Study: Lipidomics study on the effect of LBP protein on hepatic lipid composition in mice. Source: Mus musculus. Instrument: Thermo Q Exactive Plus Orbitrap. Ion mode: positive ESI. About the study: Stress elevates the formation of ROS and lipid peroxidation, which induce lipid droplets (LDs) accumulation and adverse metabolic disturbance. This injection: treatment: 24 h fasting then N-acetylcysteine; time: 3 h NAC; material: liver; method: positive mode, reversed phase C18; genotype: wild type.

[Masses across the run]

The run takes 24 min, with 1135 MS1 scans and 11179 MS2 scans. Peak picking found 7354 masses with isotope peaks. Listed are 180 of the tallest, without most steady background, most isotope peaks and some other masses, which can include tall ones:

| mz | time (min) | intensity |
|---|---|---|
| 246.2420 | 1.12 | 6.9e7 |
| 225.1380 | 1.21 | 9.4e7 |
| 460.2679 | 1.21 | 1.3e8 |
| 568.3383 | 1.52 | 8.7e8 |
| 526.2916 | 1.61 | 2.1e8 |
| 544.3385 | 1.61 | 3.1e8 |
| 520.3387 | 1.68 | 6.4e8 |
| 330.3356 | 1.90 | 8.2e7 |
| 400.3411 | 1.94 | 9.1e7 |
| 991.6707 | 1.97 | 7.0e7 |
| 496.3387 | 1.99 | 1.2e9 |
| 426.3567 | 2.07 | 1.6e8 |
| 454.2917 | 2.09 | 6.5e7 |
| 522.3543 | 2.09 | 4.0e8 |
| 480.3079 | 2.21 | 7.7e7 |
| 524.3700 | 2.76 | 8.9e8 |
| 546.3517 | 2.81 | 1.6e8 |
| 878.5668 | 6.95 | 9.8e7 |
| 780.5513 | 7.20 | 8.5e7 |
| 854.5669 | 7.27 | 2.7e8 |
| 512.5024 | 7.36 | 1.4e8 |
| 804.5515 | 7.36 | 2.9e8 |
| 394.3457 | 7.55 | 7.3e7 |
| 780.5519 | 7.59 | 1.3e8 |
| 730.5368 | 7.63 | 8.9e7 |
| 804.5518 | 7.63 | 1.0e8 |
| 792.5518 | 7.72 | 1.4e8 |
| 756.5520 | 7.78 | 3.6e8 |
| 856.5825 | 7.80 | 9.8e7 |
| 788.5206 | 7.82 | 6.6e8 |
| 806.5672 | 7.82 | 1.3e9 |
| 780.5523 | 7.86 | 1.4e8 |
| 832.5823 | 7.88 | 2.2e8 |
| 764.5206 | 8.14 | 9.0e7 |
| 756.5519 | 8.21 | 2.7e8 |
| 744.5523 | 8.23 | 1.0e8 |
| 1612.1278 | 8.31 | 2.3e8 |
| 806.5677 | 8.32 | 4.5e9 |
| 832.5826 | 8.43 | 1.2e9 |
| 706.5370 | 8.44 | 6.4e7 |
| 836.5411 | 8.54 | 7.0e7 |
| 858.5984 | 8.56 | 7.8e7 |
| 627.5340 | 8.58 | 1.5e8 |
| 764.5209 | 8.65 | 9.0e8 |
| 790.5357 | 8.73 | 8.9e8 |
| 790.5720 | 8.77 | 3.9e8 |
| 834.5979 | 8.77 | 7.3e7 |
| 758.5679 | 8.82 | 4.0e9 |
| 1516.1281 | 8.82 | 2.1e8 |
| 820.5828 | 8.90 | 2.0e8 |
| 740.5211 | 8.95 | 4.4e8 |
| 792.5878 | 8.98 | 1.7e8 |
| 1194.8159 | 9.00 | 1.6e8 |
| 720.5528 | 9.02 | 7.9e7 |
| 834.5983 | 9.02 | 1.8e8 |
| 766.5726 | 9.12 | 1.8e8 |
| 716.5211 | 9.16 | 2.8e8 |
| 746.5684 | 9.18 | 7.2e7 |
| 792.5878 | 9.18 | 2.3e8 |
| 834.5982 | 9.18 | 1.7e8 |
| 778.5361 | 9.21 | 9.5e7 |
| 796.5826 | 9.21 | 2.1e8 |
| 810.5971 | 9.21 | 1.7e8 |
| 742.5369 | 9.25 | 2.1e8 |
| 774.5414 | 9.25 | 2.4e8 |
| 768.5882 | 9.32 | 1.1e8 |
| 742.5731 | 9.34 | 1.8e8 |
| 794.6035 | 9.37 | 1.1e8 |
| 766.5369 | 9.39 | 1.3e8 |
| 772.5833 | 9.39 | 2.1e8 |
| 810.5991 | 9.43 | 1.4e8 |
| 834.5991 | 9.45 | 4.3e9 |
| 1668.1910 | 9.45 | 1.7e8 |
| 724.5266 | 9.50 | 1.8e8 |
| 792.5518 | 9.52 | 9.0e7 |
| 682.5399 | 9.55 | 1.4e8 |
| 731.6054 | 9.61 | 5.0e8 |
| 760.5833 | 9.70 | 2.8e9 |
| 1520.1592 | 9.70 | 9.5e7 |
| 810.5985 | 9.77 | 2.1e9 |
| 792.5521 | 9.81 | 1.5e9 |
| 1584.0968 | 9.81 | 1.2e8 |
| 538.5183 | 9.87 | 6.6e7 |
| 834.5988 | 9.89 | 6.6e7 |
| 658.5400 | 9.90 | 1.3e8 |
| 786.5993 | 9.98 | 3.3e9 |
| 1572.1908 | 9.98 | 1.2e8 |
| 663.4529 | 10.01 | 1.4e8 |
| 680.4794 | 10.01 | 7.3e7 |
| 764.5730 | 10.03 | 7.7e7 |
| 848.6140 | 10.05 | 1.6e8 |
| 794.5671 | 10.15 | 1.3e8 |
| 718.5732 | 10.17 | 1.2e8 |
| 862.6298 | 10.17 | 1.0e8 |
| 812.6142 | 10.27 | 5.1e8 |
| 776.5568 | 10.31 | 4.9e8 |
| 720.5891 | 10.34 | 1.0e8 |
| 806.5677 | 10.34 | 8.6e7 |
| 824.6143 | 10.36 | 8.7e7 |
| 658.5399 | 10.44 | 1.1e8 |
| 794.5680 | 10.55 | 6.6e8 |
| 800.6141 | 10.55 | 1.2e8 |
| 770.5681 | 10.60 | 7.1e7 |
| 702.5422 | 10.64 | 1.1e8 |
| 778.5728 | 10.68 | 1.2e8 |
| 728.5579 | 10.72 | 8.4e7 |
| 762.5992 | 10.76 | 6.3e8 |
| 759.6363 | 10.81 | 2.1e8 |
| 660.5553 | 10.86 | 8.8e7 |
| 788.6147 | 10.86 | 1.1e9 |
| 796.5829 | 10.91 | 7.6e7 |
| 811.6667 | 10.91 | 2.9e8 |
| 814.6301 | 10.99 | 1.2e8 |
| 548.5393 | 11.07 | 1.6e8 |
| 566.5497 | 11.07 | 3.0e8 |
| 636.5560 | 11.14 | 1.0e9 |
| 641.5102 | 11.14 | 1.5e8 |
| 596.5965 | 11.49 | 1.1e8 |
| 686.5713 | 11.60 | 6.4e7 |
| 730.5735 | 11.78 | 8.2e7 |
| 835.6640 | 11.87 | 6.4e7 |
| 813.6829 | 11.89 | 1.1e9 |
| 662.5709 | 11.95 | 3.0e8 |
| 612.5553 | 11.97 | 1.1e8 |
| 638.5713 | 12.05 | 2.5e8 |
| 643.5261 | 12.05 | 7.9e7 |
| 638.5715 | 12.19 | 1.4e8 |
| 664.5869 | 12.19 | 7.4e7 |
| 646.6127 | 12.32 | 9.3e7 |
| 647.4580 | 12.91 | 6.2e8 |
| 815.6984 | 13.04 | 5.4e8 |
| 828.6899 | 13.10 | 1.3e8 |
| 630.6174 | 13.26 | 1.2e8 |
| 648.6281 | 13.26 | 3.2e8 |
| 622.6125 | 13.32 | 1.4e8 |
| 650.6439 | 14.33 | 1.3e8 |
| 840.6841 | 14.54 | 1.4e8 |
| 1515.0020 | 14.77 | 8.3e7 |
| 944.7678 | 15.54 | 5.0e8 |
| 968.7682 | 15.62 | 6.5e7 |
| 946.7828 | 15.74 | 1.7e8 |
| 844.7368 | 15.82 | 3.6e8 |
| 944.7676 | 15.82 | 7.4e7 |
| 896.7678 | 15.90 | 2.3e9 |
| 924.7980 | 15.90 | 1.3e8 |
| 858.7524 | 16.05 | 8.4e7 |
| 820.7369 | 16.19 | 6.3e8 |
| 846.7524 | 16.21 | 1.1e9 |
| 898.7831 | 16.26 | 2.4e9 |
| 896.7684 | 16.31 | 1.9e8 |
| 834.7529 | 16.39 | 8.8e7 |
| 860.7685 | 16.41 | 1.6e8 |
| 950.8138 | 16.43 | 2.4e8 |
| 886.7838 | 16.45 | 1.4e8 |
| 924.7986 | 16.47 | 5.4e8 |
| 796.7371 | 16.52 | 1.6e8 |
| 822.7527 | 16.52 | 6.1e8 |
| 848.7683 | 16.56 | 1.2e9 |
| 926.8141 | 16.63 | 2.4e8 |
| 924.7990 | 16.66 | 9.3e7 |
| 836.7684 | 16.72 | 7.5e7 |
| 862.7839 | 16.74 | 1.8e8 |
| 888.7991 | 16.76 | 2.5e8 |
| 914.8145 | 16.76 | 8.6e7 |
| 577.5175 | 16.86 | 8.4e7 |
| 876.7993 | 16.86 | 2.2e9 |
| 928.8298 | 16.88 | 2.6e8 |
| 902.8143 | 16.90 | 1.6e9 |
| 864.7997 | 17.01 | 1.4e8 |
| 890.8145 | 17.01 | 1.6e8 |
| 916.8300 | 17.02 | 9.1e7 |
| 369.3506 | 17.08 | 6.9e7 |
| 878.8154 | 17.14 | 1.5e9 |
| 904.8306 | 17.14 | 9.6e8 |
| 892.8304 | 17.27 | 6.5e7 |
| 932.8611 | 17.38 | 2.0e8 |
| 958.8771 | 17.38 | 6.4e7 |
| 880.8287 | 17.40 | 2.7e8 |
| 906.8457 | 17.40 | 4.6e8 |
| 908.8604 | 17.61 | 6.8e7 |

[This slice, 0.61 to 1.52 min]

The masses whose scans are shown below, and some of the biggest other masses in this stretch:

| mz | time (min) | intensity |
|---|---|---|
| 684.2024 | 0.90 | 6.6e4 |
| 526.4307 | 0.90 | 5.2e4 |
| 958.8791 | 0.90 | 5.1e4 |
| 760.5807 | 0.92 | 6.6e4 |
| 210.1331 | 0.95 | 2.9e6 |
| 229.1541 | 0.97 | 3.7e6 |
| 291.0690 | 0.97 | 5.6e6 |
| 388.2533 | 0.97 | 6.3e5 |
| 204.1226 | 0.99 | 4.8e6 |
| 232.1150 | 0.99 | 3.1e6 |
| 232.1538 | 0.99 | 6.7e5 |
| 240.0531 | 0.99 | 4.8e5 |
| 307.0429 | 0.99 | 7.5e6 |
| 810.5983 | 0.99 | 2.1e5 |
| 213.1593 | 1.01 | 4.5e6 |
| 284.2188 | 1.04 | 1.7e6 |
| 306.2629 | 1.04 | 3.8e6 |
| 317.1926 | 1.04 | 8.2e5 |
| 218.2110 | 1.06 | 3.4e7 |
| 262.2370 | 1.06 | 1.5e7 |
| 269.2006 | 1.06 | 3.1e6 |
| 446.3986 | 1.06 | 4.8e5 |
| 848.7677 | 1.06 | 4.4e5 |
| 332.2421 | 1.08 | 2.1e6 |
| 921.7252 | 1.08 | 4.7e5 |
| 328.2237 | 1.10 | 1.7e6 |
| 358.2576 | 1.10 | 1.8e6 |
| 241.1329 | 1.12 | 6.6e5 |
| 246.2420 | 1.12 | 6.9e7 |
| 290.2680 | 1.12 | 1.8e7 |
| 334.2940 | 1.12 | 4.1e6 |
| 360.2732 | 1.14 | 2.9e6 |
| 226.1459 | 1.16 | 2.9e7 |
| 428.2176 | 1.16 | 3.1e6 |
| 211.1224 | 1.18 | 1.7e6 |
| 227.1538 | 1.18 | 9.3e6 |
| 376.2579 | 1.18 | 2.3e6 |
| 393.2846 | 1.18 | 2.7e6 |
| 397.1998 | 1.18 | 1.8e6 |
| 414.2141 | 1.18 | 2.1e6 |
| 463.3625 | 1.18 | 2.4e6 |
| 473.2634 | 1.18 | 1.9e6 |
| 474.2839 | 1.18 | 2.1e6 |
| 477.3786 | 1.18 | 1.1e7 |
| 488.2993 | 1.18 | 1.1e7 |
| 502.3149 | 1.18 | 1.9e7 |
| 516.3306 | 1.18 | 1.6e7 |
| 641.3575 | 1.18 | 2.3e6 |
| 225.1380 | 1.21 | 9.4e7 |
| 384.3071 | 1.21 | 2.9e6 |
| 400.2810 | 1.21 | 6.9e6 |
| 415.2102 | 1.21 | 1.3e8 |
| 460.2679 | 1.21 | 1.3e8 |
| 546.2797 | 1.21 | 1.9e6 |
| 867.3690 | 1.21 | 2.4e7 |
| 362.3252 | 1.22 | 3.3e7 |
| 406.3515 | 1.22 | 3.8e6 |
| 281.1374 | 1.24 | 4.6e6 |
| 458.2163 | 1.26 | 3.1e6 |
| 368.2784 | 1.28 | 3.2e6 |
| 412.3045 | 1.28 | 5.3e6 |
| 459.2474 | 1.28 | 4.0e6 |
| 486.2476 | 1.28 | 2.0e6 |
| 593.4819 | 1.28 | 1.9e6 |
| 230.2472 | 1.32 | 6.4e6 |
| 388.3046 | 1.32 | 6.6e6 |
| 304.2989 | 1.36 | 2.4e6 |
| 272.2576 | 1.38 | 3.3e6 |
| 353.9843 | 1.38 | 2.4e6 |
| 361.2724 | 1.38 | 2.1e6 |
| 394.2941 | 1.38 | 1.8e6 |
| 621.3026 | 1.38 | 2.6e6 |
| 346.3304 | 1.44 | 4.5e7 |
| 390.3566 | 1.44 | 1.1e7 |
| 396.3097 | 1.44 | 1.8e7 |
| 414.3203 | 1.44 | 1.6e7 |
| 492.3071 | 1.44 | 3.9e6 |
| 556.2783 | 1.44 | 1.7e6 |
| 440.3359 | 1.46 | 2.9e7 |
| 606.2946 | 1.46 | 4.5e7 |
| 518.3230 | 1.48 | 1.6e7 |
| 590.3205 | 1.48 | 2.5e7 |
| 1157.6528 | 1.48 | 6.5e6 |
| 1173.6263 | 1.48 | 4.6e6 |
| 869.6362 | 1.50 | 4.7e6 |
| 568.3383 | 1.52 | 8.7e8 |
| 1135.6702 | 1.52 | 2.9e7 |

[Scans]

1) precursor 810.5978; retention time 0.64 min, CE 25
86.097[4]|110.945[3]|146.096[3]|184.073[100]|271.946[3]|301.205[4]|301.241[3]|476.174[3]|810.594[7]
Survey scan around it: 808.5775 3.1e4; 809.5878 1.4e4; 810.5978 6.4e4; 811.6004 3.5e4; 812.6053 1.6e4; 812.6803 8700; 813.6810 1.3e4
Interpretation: phosphatidylcholine; PC 38:4; C46H84NO8P; [M+H]+. Sum composition; the individual chains are not resolved.
Peak assignments:
  86.097 C5H12N+
  184.073 C5H15NO4P+
  810.594 C46H85NO8P+ (precursor)

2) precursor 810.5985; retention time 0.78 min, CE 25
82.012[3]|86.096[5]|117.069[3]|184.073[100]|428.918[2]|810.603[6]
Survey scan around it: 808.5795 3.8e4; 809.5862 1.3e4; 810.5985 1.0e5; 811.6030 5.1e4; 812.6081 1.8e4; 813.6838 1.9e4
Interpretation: [M+H]+ of PC 38:4, C46H84NO8P (rule-based lipid annotation). Only the total of carbons and double bonds is known.
Peak assignments:
  86.096 C5H12N+
  184.073 C5H15NO4P+
  810.603 C46H85NO8P+ (precursor)

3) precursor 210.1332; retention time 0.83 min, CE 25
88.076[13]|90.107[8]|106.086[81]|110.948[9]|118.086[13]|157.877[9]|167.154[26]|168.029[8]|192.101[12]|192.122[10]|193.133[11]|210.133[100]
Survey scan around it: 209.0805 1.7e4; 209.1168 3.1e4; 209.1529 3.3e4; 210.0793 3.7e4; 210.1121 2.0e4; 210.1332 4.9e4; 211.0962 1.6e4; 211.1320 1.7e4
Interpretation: [M+H]+ of C8H19NO5; a weak lead is bis-tris, OCCN(CCO)C(CO)(CO)CO or something close to it. The spectrum may be mixed.
Peak assignments:
  88.076 C4H10NO+
  106.086 C4H12NO2+
  118.086 C5H12NO2+ loss of C3H8O3
  210.133 C8H20NO5+ (precursor)
Structure candidates for C8H19NO5 [M+H]+, most likely first:
  bis-tris, OCCN(CCO)C(CO)(CO)CO, p=39%
  other, p=61%

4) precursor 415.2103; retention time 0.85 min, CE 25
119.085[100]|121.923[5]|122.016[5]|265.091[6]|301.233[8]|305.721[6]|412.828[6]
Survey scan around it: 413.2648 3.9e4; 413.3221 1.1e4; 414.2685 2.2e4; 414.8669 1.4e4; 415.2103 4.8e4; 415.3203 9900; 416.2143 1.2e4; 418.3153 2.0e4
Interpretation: Ion formula probably C24H31O6+.
Peak assignments:
  119.085 C9H11+
Structure candidates for C24H30O6 [M+H]+, most likely first:
  Dimethyldibenzylidene sorbitol, Cc1ccc(C2OC3COC(c4ccc(C)c(C)c4)OC3C(C(O)CO)O2)cc1C, p=22%
  CCc1ccc(C2OC3COC(c4ccc(CC)cc4)OC3C(C(O)CO)O2)cc1, p=4%
  other, p=74%

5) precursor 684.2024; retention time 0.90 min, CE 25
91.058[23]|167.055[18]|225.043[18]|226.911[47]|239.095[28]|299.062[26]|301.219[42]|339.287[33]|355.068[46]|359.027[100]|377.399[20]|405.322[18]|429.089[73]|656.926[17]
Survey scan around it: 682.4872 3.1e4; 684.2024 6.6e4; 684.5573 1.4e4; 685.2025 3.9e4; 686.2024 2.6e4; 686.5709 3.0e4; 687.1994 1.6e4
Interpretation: Likely siloxane background ion.

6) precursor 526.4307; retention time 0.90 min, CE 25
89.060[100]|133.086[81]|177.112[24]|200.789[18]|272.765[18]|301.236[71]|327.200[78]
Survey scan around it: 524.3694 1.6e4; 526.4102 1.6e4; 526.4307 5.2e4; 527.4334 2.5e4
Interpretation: Ion C27H60NO8+, likely [M+NH4]+ of C27H56O8; structure open. Likely class: Organooxygen compounds.
Peak assignments:
  327.200 C14H31O8+
Structure candidates for C27H56O8 [M+NH4]+, most likely first:
  CCCCCCCCCCCCCOCCOCCOCCOCCOCCOCCOCCO, p=19%
  CCCCCCCCCCCC(C)OCCOCCOCCOCCOCCOCCOCCO (in silico), p=10%
  other, p=71%

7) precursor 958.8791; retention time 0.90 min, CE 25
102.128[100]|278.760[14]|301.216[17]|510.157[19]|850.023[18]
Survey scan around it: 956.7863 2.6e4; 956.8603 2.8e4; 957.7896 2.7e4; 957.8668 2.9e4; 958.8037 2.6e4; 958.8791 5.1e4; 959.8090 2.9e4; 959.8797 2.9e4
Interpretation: Ion formula probably C61H116NO6+.
Peak assignments:
  301.216 C20H29O2+

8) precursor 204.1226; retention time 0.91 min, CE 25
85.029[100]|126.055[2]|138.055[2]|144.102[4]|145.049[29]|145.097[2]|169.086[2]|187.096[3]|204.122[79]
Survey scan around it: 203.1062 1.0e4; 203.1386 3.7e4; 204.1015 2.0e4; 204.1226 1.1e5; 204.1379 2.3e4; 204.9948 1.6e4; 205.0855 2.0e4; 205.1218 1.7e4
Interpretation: The ion is C9H18NO4+.
Peak assignments:
  85.029 C4H5O2+
  145.049 C6H9O4+ loss of C3H9N
  204.122 C9H18NO4+ (precursor)

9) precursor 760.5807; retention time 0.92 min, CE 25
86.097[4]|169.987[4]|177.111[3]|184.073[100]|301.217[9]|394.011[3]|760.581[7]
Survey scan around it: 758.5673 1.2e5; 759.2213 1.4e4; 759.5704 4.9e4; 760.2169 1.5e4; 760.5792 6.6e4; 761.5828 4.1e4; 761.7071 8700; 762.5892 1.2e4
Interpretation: [M+H]+ of PC 34:1, C42H82NO8P (rule-based lipid annotation). Only the total of carbons and double bonds is known.
Peak assignments:
  86.097 C5H12N+
  184.073 C5H15NO4P+
  301.217 C20H29O2+
  760.581 C42H83NO8P+ (precursor)

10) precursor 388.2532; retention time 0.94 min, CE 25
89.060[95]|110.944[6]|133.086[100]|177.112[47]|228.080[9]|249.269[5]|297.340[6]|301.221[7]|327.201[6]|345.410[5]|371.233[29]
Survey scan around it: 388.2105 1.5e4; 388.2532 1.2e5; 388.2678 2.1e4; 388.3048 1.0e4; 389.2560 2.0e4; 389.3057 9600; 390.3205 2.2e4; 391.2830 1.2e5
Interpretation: Octaethylene glycol, OCCOCCOCCOCCOCCOCCOCCOCCO or a close isomer (C16H34O9, [M+NH4]+). Likely class: Organooxygen compounds.
Peak assignments:
  89.060 C4H9O2+
  133.086 C6H13O3+
  177.112 C8H17O4+
  327.201 C14H31O8+ loss of C2H7NO
Structure candidates for C16H34O9 [M+NH4]+, most likely first:
  Octaethylene glycol, OCCOCCOCCOCCOCCOCCOCCOCCO, p=45%
  other, p=55%

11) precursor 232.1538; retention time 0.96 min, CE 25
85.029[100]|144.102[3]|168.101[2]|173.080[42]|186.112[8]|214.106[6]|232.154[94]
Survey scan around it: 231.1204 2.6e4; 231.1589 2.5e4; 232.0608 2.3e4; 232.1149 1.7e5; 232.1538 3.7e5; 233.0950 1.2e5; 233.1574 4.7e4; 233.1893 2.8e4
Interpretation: CAR 4:0, C11H21NO4, [M+H]+; acylcarnitine by its class-specific fragments.
Peak assignments:
  85.029 C4H5O2+
  173.080 C8H13O4+ loss of C3H9N
  186.112 C9H16NO3+ loss of C2H6O
  232.154 C11H22NO4+ (precursor)

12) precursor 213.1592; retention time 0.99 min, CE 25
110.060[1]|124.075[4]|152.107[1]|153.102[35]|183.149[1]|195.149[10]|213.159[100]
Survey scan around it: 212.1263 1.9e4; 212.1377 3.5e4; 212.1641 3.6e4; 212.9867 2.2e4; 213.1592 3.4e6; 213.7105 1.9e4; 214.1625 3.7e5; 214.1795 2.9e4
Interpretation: The ion is C11H21N2O2+.
Peak assignments:
  124.075 C7H10NO+ loss of C4H11NO
  152.107 C9H14NO+ loss of C2H7NO
  153.102 C8H13N2O+ loss of C3H8O
  195.149 C11H19N2O+ loss of H2O
  213.159 C11H21N2O2+ (precursor)

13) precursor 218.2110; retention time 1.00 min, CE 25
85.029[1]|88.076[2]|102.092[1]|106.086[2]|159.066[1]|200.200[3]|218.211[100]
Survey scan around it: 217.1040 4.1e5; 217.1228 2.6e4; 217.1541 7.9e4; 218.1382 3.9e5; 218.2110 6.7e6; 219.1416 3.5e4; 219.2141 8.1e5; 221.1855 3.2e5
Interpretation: The ion is C12H28NO2+.
Peak assignments:
  200.200 C12H26NO+ loss of H2O
  218.211 C12H28NO2+ (precursor)

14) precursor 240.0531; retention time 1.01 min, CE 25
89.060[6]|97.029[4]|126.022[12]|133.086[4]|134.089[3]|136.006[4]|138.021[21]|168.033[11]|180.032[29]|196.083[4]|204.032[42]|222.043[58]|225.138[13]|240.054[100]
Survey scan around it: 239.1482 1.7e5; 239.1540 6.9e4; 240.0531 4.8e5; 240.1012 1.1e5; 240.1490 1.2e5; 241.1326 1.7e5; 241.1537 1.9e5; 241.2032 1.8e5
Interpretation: The ion is C7H14NO6S+.
Peak assignments:
  89.060 C4H9O2+
  97.029 C5H5O2+
  126.022 C2H8NO3S+
  133.086 C6H13O3+
  136.006 C3H6NO3S+
  138.021 C3H8NO3S+
  168.033 C4H10NO4S+ loss of C3H4O2
  180.032 C5H10NO4S+ loss of C2H4O2
  196.083 C6H14NO6+ loss of CS
  204.032 C7H10NO4S+ loss of 2 H2O
  222.043 C7H12NO5S+ loss of H2O
  240.054 C7H14NO6S+ (precursor)
Structure candidates for C7H15NO7S [M+H-H2O]+, most likely first:
  O=CC(O)C(O)C(O)CNCCS(=O)(=O)O (in silico), p=22%
  other, p=78%

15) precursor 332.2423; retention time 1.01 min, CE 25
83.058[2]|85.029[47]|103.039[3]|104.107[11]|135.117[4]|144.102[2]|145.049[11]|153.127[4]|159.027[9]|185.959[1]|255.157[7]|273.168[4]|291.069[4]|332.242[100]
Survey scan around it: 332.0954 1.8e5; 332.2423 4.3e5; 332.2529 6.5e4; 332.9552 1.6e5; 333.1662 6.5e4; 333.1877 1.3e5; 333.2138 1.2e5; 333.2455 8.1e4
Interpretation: Lipid: CAR 10:0;O (C17H33NO5, [M+H]+). The places of the oxygens and of any double bond are not determined.
Peak assignments:
  85.029 C4H5O2+
  103.039 C4H7O3+
  104.107 C5H14NO+
  135.117 C10H15+
  144.102 C7H14NO2+
  145.049 C6H9O4+
  153.127 C10H17O+
  332.242 C17H34NO5+ (precursor)

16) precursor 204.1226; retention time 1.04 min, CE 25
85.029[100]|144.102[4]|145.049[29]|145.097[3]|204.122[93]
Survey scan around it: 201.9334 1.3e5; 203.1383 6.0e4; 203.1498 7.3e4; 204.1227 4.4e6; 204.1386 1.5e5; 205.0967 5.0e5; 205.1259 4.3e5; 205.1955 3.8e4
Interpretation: The ion is C9H18NO4+. Likely class: Carboxylic acids and derivatives.
Peak assignments:
  85.029 C4H5O2+
  144.102 C7H14NO2+ loss of C2H4O2
  145.049 C6H9O4+ loss of C3H9N
  204.122 C9H18NO4+ (precursor)

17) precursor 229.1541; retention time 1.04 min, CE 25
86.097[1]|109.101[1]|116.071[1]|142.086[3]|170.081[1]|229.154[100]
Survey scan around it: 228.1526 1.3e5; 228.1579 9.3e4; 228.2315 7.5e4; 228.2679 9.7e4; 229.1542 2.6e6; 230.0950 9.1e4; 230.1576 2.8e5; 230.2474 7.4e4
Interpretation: Ion C11H21N2O3+, likely [M+H]+ of C11H20N2O3; structure open.
Peak assignments:
  86.097 C5H12N+
  109.101 C8H13+
  116.071 C5H10NO2+
  142.086 C7H12NO2+ loss of C4H9NO
  170.081 C8H12NO3+ loss of C3H9N
  229.154 C11H21N2O3+ (precursor)

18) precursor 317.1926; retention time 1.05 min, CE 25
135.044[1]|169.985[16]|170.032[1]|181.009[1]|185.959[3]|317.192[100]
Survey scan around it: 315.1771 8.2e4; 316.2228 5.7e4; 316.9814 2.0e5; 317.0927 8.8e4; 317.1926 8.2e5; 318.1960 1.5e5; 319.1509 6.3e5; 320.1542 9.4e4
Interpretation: Tentative formulas, best first: C14H30NaO6+ 0.15. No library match.

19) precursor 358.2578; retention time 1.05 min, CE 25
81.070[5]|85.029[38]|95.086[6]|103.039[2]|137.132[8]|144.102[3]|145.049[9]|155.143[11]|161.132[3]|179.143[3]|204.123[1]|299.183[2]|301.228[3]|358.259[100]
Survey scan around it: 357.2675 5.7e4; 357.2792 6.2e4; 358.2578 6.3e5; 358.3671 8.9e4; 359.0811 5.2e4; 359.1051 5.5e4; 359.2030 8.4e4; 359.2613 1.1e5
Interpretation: [M+H]+ of CAR 12:1;O, C19H35NO5 (rule-based lipid annotation).
Peak assignments:
  81.070 C6H9+
  85.029 C4H5O2+
  95.086 C7H11+
  103.039 C4H7O3+
  137.132 C10H17+
  144.102 C7H14NO2+
  145.049 C6H9O4+
  155.143 C10H19O+
  161.132 C12H17+
  179.143 C12H19O+
  358.259 C19H36NO5+ (precursor)

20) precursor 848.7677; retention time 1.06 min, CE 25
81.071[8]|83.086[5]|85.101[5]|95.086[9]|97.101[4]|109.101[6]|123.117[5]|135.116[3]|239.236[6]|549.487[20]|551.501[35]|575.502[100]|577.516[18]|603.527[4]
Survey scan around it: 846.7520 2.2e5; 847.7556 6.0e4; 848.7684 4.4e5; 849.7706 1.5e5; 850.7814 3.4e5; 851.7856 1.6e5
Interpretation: Lipid: TG 50:2 (C53H98O6, [M+NH4]+).
Peak assignments:
  81.071 C6H9+
  83.086 C6H11+
  85.101 C6H13+
  95.086 C7H11+
  97.101 C7H13+
  109.101 C8H13+
  123.117 C9H15+
  239.236 C16H31O+
  549.487 C35H65O4+
  575.502 C37H67O4+

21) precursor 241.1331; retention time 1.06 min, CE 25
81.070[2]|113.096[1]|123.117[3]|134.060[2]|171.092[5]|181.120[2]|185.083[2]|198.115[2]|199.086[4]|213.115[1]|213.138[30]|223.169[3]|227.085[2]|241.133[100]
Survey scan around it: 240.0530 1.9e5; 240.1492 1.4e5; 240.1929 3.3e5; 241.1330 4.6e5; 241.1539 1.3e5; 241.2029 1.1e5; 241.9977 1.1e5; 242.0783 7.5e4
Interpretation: The ion is C15H17N2O+.
Peak assignments:
  81.070 C6H9+
  113.096 C7H13O+
  134.060 C8H8NO+
  171.092 C11H11N2+ loss of C4H6O
  199.086 C12H11N2O+ loss of C3H6
  213.138 C14H17N2+ loss of CO
  241.133 C15H17N2O+ (precursor)

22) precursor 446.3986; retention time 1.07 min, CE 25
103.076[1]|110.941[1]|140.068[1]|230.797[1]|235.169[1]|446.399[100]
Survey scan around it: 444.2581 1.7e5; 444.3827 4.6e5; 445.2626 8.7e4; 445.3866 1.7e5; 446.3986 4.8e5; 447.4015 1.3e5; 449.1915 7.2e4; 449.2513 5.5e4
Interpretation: Ion formula probably C29H52NO2+.

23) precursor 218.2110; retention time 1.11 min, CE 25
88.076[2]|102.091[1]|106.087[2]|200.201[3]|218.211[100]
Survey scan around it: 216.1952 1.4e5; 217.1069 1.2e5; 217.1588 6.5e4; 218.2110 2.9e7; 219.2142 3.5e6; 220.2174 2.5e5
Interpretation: The ion is C12H28NO2+.
Peak assignments:
  200.201 C12H26NO+ loss of H2O
  218.211 C12H28NO2+ (precursor)

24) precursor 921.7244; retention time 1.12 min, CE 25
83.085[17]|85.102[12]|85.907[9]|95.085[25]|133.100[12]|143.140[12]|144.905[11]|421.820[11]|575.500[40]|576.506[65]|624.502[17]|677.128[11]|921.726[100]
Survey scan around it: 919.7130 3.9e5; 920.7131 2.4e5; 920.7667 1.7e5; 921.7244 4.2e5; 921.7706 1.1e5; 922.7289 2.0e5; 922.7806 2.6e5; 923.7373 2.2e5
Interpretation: By mass alone: 95.085 C7H11+, 85.102 C6H13+, 83.085 C6H11+. No formula scored well. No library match.

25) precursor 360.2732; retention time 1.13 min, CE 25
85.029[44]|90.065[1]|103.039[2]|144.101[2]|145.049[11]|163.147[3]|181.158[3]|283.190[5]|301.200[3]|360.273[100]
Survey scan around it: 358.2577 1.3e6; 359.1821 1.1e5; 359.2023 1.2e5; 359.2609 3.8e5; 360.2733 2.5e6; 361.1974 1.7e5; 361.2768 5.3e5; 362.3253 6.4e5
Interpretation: CAR 12:0;O, C19H37NO5, [M+H]+; acylcarnitine by its class-specific fragments.
Peak assignments:
  85.029 C4H5O2+
  103.039 C4H7O3+
  144.101 C7H14NO2+
  145.049 C6H9O4+
  163.147 C12H19+
  181.158 C12H21O+
  283.190 C16H27O4+
  360.273 C19H38NO5+ (precursor)

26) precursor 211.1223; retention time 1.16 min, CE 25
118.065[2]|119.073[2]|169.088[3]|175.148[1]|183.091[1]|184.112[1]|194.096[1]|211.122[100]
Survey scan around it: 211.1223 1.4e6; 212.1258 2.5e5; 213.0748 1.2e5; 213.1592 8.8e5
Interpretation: Ion C14H15N2+, likely [M+H]+ of C14H14N2; structure open.
Peak assignments:
  118.065 C8H8N+ loss of C6H7N
  119.073 C8H9N+•
  169.088 C12H11N+•
  183.091 C12H11N2+ loss of C2H4
  184.112 C13H14N+ loss of HCN
  211.122 C14H15N2+ (precursor)
Structure candidates for C14H14N2 [M+H]+, most likely first:
  4-[(E)-2-(4-aminophenyl)ethenyl]aniline, Nc1ccc(C=Cc2ccc(N)cc2)cc1, p=25%
  other, p=75%

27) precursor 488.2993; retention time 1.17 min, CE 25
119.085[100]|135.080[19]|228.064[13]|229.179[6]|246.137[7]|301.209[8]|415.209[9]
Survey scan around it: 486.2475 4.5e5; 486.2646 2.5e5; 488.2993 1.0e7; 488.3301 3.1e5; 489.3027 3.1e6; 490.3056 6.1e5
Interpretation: The ion is C28H42NO6+.
Peak assignments:
  119.085 C9H11+
  135.080 C9H11O+
  228.064 C10H12O6+•

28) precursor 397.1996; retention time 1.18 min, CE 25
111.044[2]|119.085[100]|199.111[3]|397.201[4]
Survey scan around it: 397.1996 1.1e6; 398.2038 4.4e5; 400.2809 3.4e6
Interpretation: The ion is C24H29O5+.
Peak assignments:
  119.085 C9H11+
  397.201 C24H29O5+ (precursor)
Structure candidates for C24H30O6 [M+H-H2O]+, most likely first:
  Dimethyldibenzylidene sorbitol, Cc1ccc(C2OC3COC(c4ccc(C)c(C)c4)OC3C(C(O)CO)O2)cc1C, p=21%
  Cc1ccc(C)c(C2OC3COC(c4cc(C)ccc4C)OC3C(C(O)CO)O2)c1, p=7%
  other, p=72%

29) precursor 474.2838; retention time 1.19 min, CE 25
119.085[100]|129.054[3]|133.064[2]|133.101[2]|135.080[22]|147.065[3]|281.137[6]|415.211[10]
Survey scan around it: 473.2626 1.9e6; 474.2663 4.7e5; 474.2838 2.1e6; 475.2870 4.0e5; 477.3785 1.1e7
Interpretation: The ion is C27H40NO6+.
Peak assignments:
  119.085 C9H11+
  135.080 C9H11O+
  415.211 C24H31O6+ loss of C3H9N

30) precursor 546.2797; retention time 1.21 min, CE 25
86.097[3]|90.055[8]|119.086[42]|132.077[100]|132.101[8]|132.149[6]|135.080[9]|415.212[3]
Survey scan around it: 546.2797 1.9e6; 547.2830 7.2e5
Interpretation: The ion is C26H45NO9P+. This scan alone may not settle the call. Much of the strong signal is not assigned to this ion.

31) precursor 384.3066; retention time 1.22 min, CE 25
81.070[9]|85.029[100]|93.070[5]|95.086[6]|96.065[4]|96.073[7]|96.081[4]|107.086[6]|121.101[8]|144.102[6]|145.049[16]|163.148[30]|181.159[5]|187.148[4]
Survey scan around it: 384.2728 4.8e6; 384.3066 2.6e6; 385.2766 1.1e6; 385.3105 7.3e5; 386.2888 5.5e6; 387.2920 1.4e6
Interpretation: Ion C20H43NNaO4+, likely [M+Na]+ of C20H43NO4; structure open. This ion alone may not settle the call. The spectrum may be mixed.
Peak assignments:
  81.070 C6H9+
  85.029 C4H5O2+
  93.070 C7H9+
  95.086 C7H11+
  107.086 C8H11+
  121.101 C9H13+
  144.102 C7H14NO2+
  163.148 C12H19+
  181.159 C12H21O+
  187.148 C14H19+

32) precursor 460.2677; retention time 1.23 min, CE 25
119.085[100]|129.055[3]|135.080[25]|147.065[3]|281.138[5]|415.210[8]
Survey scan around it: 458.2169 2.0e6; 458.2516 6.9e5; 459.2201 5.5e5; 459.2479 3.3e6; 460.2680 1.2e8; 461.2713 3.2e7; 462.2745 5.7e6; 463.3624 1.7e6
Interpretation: By mass alone: 119.085 C9H11+. No formula scored well. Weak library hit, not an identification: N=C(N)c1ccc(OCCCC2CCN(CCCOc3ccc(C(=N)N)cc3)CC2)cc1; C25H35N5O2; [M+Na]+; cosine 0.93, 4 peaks.

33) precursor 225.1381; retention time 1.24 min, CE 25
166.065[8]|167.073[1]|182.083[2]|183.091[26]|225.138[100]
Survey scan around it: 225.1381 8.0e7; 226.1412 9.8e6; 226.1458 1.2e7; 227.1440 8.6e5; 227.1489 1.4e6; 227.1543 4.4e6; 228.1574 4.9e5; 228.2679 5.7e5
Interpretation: Ion C15H17N2+, likely [M+H]+ of C15H16N2; structure open.
Peak assignments:
  166.065 C12H8N+ loss of C3H9N
  183.091 C12H11N2+ loss of C3H6
  225.138 C15H17N2+ (precursor)

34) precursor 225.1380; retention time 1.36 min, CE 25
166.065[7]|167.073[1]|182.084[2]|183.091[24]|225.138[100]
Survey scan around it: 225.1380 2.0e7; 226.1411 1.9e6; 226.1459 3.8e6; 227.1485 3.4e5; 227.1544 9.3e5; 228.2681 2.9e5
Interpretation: Ion C15H17N2+, likely [M+H]+ of C15H16N2; structure open.
Peak assignments:
  166.065 C12H8N+ loss of C3H9N
  183.091 C12H11N2+ loss of C3H6
  225.138 C15H17N2+ (precursor)

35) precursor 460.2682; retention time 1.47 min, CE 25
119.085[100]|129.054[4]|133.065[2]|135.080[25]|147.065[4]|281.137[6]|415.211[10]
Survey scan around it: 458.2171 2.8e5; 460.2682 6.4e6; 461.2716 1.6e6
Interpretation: Level 4: C26H38NO6+.
Peak assignments:
  119.085 C9H11+
  129.054 C6H9O3+
  135.080 C9H11O+
  415.211 C24H31O6+ loss of C2H7N

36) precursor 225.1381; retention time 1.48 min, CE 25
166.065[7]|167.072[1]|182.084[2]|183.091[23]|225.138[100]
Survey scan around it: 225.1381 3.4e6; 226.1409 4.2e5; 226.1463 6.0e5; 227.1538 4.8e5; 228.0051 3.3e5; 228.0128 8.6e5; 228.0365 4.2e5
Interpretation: Ion C15H17N2+, likely [M+H]+ of C15H16N2; structure open.
Peak assignments:
  166.065 C12H8N+ loss of C3H9N
  183.091 C12H11N2+ loss of C3H6
  225.138 C15H17N2+ (precursor)

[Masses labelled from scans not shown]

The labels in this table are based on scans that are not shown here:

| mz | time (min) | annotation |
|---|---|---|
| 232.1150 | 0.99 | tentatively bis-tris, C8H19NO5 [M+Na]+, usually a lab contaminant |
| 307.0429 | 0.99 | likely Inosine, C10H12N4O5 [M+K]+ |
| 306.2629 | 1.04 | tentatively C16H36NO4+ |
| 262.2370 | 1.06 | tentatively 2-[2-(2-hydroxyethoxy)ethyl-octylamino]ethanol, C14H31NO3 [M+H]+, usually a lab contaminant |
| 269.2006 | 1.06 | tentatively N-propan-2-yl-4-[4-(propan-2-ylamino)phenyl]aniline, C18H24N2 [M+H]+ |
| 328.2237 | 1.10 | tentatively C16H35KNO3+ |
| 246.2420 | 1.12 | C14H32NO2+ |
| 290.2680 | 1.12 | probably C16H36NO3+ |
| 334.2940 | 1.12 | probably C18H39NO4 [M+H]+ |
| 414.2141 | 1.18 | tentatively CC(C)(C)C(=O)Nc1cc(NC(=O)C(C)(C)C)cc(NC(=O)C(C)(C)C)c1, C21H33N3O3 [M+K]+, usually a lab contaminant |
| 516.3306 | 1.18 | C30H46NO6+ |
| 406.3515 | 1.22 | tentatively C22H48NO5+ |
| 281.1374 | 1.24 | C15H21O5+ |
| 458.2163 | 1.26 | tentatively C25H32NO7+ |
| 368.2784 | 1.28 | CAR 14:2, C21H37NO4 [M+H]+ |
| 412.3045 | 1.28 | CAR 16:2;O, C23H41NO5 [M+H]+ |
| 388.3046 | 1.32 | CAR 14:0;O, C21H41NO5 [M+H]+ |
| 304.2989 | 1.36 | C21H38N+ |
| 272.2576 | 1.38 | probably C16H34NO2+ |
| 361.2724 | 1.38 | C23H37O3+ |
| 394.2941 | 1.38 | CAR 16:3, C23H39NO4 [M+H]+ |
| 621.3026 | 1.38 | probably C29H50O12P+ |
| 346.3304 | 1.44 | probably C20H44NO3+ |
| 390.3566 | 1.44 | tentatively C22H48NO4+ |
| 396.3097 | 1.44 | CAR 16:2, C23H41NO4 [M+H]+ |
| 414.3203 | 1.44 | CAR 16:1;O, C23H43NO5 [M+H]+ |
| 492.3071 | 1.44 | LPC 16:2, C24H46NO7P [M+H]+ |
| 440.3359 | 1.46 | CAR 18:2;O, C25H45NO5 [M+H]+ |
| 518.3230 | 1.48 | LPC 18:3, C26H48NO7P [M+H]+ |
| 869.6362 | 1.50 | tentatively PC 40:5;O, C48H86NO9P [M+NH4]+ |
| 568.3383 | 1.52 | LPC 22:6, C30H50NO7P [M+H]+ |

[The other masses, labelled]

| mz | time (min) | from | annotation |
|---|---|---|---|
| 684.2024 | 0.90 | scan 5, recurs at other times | probably a siloxane background ion (perhaps background, or a peak's tail) |
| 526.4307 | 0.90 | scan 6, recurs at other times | probably C27H56O8 [M+NH4]+ (perhaps background, or a peak's tail) |
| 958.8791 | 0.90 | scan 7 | tentatively C61H116NO6+ |
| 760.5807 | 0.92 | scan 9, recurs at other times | PC 34:1, C42H82NO8P [M+H]+ (perhaps background, or a peak's tail) |
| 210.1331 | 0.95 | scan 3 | tentatively bis-tris or an isomer, C8H19NO5 [M+H]+ (the spectrum may be mixed), usually a lab contaminant |
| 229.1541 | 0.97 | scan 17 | probably C11H20N2O3 [M+H]+ |
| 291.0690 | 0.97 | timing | probably [M+Na]+ of the molecule that gives 307.0429 (likely Inosine) |
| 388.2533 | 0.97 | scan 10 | Octaethylene glycol or an isomer, C16H34O9 [M+NH4]+, usually a lab contaminant |
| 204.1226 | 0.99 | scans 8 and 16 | C9H18NO4+ |
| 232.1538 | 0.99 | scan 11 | CAR 4:0, C11H21NO4 [M+H]+ |
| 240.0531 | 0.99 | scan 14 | C7H14NO6S+ |
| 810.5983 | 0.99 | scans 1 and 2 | PC 38:4, C46H84NO8P [M+H]+ |
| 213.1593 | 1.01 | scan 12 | C11H21N2O2+ |
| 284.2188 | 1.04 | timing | probably [M+Na]+ of the molecule that gives 262.2370 (C14H31NO3), usually a lab contaminant |
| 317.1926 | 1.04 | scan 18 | no label |
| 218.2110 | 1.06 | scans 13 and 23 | C12H28NO2+ |
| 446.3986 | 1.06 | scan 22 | tentatively C29H52NO2+ |
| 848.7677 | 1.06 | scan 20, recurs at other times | TG 50:2, C53H98O6 [M+NH4]+ (perhaps background, or a peak's tail) |
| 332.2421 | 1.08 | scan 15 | CAR 10:0;O, C17H33NO5 [M+H]+ |
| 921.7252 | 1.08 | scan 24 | no label |
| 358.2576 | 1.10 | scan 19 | CAR 12:1;O, C19H35NO5 [M+H]+ |
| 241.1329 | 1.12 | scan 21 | C15H17N2O+ |
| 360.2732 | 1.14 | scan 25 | CAR 12:0;O, C19H37NO5 [M+H]+ |
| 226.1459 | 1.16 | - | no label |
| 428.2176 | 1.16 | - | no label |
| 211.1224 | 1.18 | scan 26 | probably C14H14N2 [M+H]+ |
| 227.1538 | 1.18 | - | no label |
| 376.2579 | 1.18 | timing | probably [M+H]+ of the molecule that gives 414.2141 (C21H33N3O3), usually a lab contaminant |
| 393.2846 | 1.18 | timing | probably [M+NH4]+ of the molecule that gives 414.2141 (C21H33N3O3), usually a lab contaminant |
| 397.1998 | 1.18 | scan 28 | C24H29O5+ |
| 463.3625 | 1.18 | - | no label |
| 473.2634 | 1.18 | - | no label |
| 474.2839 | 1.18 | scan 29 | C27H40NO6+ |
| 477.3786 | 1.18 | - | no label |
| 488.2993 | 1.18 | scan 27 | C28H42NO6+ |
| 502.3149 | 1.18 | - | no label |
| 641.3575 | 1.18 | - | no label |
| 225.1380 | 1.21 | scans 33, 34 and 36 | probably C15H16N2 [M+H]+ |
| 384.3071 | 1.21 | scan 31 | probably C20H43NO4 [M+Na]+ (the spectrum may be mixed) |
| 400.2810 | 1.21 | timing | probably [M+K]+ of the molecule that gives 384.3071 (C20H43NO4) |
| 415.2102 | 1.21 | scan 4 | tentatively C24H31O6+ |
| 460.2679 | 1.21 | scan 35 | C26H38NO6+ |
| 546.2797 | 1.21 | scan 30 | probably C26H45NO9P+ (the spectrum may be mixed) |
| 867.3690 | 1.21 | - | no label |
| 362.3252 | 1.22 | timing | probably [M+H]+ of the molecule that gives 384.3071 (C20H43NO4) |
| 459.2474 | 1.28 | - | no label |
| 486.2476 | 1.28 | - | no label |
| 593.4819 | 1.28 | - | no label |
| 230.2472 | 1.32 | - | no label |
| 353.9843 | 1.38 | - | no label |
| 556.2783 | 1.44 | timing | probably [M+K]+ of the molecule that gives 518.3230 (LPC 18:3) |
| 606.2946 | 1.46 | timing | probably [M+K]+ of the molecule that gives 568.3383 (LPC 22:6) |
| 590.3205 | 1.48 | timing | probably [M+Na]+ of the molecule that gives 568.3383 (LPC 22:6) |
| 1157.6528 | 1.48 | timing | probably [2M+Na]+ of the molecule that gives 568.3383 (LPC 22:6) |
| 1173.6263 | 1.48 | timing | probably [2M+K]+ of the molecule that gives 568.3383 (LPC 22:6) |
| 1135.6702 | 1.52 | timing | probably [2M+H]+ of the molecule that gives 568.3383 (LPC 22:6) |

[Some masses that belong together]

- At 0.99 min, 2 masses probably come from one molecule, likely Inosine (C10H12N4O5): 307.0429 [M+K]+ and 291.0690 [M+Na]+.
- At 1.06 min, 2 masses probably come from one molecule, tentatively 2-[2-(2-hydroxyethoxy)ethyl-octylamino]ethanol (C14H31NO3), usually a lab contaminant: 262.2370 [M+H]+ and 284.2188 [M+Na]+.
- At 1.18 min, 3 masses probably come from one molecule, tentatively CC(C)(C)C(=O)Nc1cc(NC(=O)C(C)(C)C)cc(NC(=O)C(C)(C)C)c1 (C21H33N3O3), usually a lab contaminant: 414.2141 [M+K]+, 376.2579 [M+H]+ and 393.2846 [M+NH4]+.
- At 1.21 min, 3 masses probably come from one molecule, C20H43NO4: 384.3071 [M+Na]+, 362.3252 [M+H]+ and 400.2810 [M+K]+.
- At 1.48 min, 2 masses probably come from one molecule, LPC 18:3 (C26H48NO7P): 518.3230 [M+H]+ and 556.2783 [M+K]+.
- At 1.52 min, 6 masses probably come from one molecule, LPC 22:6 (C30H50NO7P): 568.3383 [M+H]+, 590.3205 [M+Na]+, 606.2946 [M+K]+, 1135.6702 [2M+H]+, 1157.6528 [2M+Na]+ and 1173.6263 [2M+K]+.